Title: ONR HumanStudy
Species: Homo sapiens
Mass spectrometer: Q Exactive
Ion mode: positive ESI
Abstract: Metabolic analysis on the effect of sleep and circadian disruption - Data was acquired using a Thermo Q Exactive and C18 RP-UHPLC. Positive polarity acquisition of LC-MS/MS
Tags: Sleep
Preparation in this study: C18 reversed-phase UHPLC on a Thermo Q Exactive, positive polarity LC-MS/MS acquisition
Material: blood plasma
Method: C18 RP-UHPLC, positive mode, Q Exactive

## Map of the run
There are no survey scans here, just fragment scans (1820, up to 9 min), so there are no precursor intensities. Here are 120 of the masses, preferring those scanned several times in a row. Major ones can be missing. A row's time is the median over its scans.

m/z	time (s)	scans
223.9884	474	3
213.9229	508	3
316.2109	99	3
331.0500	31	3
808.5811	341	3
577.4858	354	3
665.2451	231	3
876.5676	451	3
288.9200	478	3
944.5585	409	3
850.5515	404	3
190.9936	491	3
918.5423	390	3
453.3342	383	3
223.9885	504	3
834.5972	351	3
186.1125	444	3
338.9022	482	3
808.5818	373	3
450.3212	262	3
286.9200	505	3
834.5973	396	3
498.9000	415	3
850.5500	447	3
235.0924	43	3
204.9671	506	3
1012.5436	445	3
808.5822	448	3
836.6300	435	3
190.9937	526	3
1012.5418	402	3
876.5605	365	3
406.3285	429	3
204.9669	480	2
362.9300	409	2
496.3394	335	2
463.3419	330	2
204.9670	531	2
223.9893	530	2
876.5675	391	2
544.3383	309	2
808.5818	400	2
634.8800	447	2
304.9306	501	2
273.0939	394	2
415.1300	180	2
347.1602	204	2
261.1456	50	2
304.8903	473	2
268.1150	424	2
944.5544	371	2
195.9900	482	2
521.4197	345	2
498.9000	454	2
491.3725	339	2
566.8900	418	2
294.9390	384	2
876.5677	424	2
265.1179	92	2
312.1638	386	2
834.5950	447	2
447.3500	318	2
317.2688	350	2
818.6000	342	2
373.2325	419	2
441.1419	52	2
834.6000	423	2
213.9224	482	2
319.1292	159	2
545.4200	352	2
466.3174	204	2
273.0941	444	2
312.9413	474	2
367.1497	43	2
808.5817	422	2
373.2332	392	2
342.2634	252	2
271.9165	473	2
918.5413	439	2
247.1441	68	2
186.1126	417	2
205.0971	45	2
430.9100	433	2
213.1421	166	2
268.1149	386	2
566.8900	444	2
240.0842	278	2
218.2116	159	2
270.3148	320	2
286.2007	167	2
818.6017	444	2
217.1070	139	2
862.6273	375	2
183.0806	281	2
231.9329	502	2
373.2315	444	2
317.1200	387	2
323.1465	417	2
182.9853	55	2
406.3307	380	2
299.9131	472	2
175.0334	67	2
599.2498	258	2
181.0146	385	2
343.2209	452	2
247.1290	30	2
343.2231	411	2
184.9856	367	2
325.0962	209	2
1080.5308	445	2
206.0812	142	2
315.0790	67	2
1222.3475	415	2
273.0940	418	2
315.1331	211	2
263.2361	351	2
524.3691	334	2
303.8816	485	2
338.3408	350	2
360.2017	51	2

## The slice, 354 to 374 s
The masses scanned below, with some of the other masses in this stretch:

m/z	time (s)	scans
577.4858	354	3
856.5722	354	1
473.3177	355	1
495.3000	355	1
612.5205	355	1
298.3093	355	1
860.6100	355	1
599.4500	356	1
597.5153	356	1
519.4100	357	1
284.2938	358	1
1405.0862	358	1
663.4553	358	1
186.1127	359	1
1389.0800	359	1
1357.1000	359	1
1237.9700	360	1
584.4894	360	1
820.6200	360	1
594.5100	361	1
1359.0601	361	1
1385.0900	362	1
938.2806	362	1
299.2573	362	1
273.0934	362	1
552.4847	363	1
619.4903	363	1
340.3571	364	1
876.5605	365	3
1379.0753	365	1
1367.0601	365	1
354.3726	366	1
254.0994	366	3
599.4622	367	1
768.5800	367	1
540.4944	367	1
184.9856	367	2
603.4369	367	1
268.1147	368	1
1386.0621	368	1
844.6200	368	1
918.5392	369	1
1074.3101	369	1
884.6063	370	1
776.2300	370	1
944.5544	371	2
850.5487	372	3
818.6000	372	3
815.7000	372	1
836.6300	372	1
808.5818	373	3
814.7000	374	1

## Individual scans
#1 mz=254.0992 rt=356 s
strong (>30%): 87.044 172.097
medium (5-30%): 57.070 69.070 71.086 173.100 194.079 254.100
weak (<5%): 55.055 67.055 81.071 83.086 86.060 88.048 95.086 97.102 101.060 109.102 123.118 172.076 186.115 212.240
Tentatively 2-[acetyl(2-acetyloxyethyl)amino]ethyl acetate, CC(=O)OCCN(CCOC(C)=O)C(C)=O (C10H17NO5, [M+Na]+). Class: Carboxylic acids and derivatives.
Peaks:
254.100 C10H17NNaO5+ (precursor)
194.079 C8H13NNaO3+ loss of C2H4O2
172.097 C8H14NO3+ loss of C2H3NaO2
95.086 C7H11+
87.044 C4H7O2+
83.086 C6H11+
71.086 C5H11+
69.070 C5H9+
57.070 C4H9+
Chance of each structure for C10H17NO5 [M+Na]+:
2-[acetyl(2-acetyloxyethyl)amino]ethyl acetate, CC(=O)OCCN(CCOC(C)=O)C(C)=O, p=63%
not listed, p=37%

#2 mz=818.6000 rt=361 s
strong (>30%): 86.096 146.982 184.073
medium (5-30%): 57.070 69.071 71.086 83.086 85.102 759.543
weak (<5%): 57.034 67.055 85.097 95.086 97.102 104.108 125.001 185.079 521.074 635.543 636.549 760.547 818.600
By mass alone: 86.096 C5H12N+, 85.102 C6H13+, 83.086 C6H11+, 71.086 C5H11+, 69.071 C5H9+, 57.070 C4H9+.

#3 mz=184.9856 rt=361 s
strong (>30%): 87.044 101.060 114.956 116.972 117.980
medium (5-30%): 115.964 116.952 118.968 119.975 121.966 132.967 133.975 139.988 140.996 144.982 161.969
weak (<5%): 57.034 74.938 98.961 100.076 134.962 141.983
Likely inorganic or metal-containing ion.

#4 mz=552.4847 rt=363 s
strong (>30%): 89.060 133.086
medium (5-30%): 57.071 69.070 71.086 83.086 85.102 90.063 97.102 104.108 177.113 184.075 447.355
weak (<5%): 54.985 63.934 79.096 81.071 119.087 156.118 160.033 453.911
Tentatively CCCCCCCCCCCCCCCCCCOCCOCCOCCOCCOCCOCCO or a related isomer (C30H62O7, [M+NH4]+). Class: Organooxygen compounds.
Peaks:
97.102 C7H13+
85.102 C6H13+
83.086 C6H11+
81.071 C6H9+
71.086 C5H11+
69.070 C5H9+
57.071 C4H9+

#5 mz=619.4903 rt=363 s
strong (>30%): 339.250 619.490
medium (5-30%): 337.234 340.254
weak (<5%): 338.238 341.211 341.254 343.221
Best ion formula, uncertain: C36H68NaO6+.
Peaks:
619.490 C36H68NaO6+ (precursor)
339.250 C18H36NaO4+
337.234 C18H34NaO4+

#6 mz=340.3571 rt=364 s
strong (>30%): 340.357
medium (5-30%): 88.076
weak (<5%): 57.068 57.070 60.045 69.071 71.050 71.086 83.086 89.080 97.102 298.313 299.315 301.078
Likely formula C22H45NO ([M+H]+, ion C22H46NO+).
Peaks:
340.357 C22H46NO+ (precursor)
88.076 C4H10NO+
71.086 C5H11+
71.050 C4H7O+
57.070 C4H9+
Chance of each structure for C22H45NO [M+H]+:
N-octadecylbutanamide, CCCCCCCCCCCCCCCCCCNC(=O)CCC, p=47%
2-methyl-N-octadecylpropanamide, CCCCCCCCCCCCCCCCCCNC(=O)C(C)C, p=4%
not listed, p=49%

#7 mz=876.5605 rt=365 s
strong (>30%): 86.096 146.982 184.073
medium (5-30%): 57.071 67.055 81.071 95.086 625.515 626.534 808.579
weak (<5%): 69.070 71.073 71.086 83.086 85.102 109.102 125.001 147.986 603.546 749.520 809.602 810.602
By mass alone: 95.086 C7H11+, 86.096 C5H12N+, 81.071 C6H9+, 67.055 C5H7+, 57.071 C4H9+.

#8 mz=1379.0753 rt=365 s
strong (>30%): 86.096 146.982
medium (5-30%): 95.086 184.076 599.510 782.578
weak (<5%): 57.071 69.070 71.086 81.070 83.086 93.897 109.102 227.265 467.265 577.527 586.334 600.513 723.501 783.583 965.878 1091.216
By mass alone: 95.086 C7H11+, 86.096 C5H12N+.

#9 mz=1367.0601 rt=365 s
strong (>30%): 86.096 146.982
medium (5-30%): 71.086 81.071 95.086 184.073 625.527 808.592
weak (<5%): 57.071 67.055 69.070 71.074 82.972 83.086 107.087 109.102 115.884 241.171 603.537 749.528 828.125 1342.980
By mass alone: 95.086 C7H11+, 86.096 C5H12N+, 81.071 C6H9+, 71.086 C5H11+.

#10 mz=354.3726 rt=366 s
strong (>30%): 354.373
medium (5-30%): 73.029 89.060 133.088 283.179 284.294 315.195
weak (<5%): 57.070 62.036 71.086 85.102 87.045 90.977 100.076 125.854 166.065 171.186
Best ion formula, uncertain: C23H48NO+. A better scan would help confirm this.

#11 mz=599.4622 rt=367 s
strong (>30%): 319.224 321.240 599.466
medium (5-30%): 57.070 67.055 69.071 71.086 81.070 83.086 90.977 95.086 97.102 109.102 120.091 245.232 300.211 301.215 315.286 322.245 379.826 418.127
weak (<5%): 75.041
Best ion formula, uncertain: C36H64NaO5+. This ion alone may not settle the call.
Peaks:
599.466 C36H64NaO5+ (precursor)
321.240 C18H34NaO3+
319.224 C18H32NaO3+
109.102 C8H13+
97.102 C7H13+
95.086 C7H11+
83.086 C6H11+
81.070 C6H9+
71.086 C5H11+
69.071 C5H9+
67.055 C5H7+
57.070 C4H9+

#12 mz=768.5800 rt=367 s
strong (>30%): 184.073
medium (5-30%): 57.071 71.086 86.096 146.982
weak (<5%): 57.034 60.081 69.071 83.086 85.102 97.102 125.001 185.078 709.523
By mass alone: 86.096 C5H12N+, 71.086 C5H11+, 57.071 C4H9+.

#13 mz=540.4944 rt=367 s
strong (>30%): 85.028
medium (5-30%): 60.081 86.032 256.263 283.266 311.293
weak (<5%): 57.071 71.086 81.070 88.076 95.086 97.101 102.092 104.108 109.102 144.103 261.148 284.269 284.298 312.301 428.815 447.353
The ion is C33H66NO4+. Class: Fatty Acyls.
Peaks:
311.293 C20H39O2+
256.263 C16H34NO+
85.028 C4H5O2+
60.081 C3H10N+
57.071 C4H9+

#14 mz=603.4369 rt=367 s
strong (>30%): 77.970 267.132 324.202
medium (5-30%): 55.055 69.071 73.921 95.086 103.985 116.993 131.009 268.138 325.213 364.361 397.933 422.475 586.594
By mass alone: 95.086 C7H11+, 69.071 C5H9+, 55.055 C4H7+.

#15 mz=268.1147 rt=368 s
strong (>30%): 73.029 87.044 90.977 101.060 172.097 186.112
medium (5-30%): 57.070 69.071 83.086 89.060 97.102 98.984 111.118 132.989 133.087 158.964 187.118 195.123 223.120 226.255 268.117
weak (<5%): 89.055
By mass alone: 111.118 C8H15+, 97.102 C7H13+, 89.060 C4H9O2+, 87.044 C4H7O2+, 83.086 C6H11+, 73.029 C3H5O2+, 69.071 C5H9+, 57.070 C4H9+. Often a marker: 89.060 (polyethylene glycol unit); isomers are possible.

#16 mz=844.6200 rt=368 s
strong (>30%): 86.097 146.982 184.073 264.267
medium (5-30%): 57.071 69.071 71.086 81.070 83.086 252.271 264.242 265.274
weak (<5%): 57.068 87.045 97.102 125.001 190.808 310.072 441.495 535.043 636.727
Tentatively the lipid PC O-42:8 (C50H86NO7P, [M+H]+).
Peaks:
264.267 C18H34N+
184.073 C5H15NO4P+
97.102 C7H13+
87.045 C4H7O2+
86.097 C5H12N+
83.086 C6H11+
81.070 C6H9+
71.086 C5H11+
69.071 C5H9+
57.071 C4H9+

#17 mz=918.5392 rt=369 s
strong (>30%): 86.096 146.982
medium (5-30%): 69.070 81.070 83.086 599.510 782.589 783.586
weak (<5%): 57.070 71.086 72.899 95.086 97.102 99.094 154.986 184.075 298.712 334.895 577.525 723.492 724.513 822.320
By mass alone: 86.096 C5H12N+, 83.086 C6H11+, 81.070 C6H9+, 69.070 C5H9+.

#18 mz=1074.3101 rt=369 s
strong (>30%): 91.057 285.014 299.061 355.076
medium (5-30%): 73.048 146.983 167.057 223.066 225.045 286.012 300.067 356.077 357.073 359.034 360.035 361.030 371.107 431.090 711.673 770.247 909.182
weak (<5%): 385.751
Likely siloxane background ion.

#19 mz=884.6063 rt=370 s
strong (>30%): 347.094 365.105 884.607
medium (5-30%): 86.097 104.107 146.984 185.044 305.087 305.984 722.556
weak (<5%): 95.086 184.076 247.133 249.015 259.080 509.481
Likely the lipid Hex2Cer 34:1;O2 (C46H87NO13, [M+Na]+).
Peaks:
884.607 C46H87NNaO13+ (precursor)
365.105 C12H22NaO11+
347.094 C12H20NaO10+
305.087 C12H17O9+
247.133 C15H19O3+
185.044 C8H9O5+
184.076 C12H10NO+
104.107 C5H14NO+
95.086 C7H11+
86.097 C5H12N+

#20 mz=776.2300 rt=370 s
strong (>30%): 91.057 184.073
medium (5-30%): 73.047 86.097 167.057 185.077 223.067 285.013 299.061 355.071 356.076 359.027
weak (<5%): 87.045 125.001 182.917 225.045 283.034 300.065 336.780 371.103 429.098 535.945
Likely siloxane background ion.

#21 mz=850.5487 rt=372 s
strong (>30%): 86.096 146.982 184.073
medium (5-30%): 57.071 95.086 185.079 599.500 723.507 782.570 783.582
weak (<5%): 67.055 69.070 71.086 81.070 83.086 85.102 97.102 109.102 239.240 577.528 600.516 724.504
By mass alone: 95.086 C7H11+, 86.096 C5H12N+, 57.071 C4H9+.

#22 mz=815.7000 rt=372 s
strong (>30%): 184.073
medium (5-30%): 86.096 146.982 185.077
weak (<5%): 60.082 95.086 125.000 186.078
Lipid SM 42:1;O2 (C47H95N2O6P, [M+H]+); chains and positions are not fixed.
Peaks:
184.073 C5H15NO4P+
125.000 C2H6O4P+
86.096 C5H12N+

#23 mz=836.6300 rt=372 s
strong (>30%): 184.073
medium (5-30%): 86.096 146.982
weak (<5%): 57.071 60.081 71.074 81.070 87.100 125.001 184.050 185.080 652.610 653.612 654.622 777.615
The ion is C47H92KNO6P+. This ion alone may not settle the call.
Peaks:
86.096 C5H12N+

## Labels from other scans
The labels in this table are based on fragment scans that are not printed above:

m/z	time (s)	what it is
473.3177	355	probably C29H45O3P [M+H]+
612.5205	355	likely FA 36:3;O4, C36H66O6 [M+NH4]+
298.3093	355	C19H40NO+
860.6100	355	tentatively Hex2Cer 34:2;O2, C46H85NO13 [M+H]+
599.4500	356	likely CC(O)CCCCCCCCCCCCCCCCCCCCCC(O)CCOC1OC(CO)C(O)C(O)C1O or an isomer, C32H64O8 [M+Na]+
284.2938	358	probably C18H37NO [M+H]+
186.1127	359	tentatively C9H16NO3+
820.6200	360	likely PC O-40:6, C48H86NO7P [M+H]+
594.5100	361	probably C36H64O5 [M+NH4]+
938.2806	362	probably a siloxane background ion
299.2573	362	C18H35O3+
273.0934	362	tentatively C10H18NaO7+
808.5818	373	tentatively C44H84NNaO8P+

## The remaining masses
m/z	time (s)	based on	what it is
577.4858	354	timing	probably [M+H-H2O]+ of the molecule that gives 612.5205 (likely FA 36:3;O4)
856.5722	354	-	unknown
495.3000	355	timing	probably [M+Na]+ of the molecule that gives 473.3177 (C29H45O3P)
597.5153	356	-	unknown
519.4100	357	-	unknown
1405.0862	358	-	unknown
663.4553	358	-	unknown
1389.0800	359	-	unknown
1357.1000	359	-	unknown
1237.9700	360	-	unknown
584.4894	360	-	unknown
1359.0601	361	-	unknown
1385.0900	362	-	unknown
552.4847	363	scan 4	tentatively CCCCCCCCCCCCCCCCCCOCCOCCOCCOCCOCCOCCO or an isomer, C30H62O7 [M+NH4]+, usually a lab contaminant
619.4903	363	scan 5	tentatively C36H68NaO6+
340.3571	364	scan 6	probably C22H45NO [M+H]+
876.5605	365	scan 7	unknown
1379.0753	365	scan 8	unknown
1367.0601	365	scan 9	unknown
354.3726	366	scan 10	tentatively C23H48NO+
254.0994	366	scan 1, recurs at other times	tentatively 2-[acetyl(2-acetyloxyethyl)amino]ethyl acetate, C10H17NO5 [M+Na]+, usually a lab contaminant (perhaps background, or a peak's tail)
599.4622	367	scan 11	tentatively C36H64NaO5+
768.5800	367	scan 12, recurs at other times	unknown (perhaps background, or a peak's tail)
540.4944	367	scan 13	C33H66NO4+
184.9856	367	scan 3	probably an inorganic or metal-containing ion
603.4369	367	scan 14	unknown
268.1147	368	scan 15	unknown
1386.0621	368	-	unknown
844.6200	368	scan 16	tentatively PC O-42:8, C50H86NO7P [M+H]+
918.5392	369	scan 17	unknown
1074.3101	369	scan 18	probably a siloxane background ion
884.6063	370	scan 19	likely Hex2Cer 34:1;O2, C46H87NO13 [M+Na]+
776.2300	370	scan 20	probably a siloxane background ion
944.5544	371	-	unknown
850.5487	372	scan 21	unknown
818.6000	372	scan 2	unknown
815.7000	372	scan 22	SM 42:1;O2, C47H95N2O6P [M+H]+
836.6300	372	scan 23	probably C47H92KNO6P+
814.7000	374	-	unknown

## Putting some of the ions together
- At 355 s, 2 masses probably come from one molecule, C29H45O3P: 473.3177 [M+H]+ and 495.3000 [M+Na]+.
- At 355 s, 2 masses probably come from one molecule, likely FA 36:3;O4 (C36H66O6): 612.5205 [M+NH4]+ and 577.4858 [M+H-H2O]+.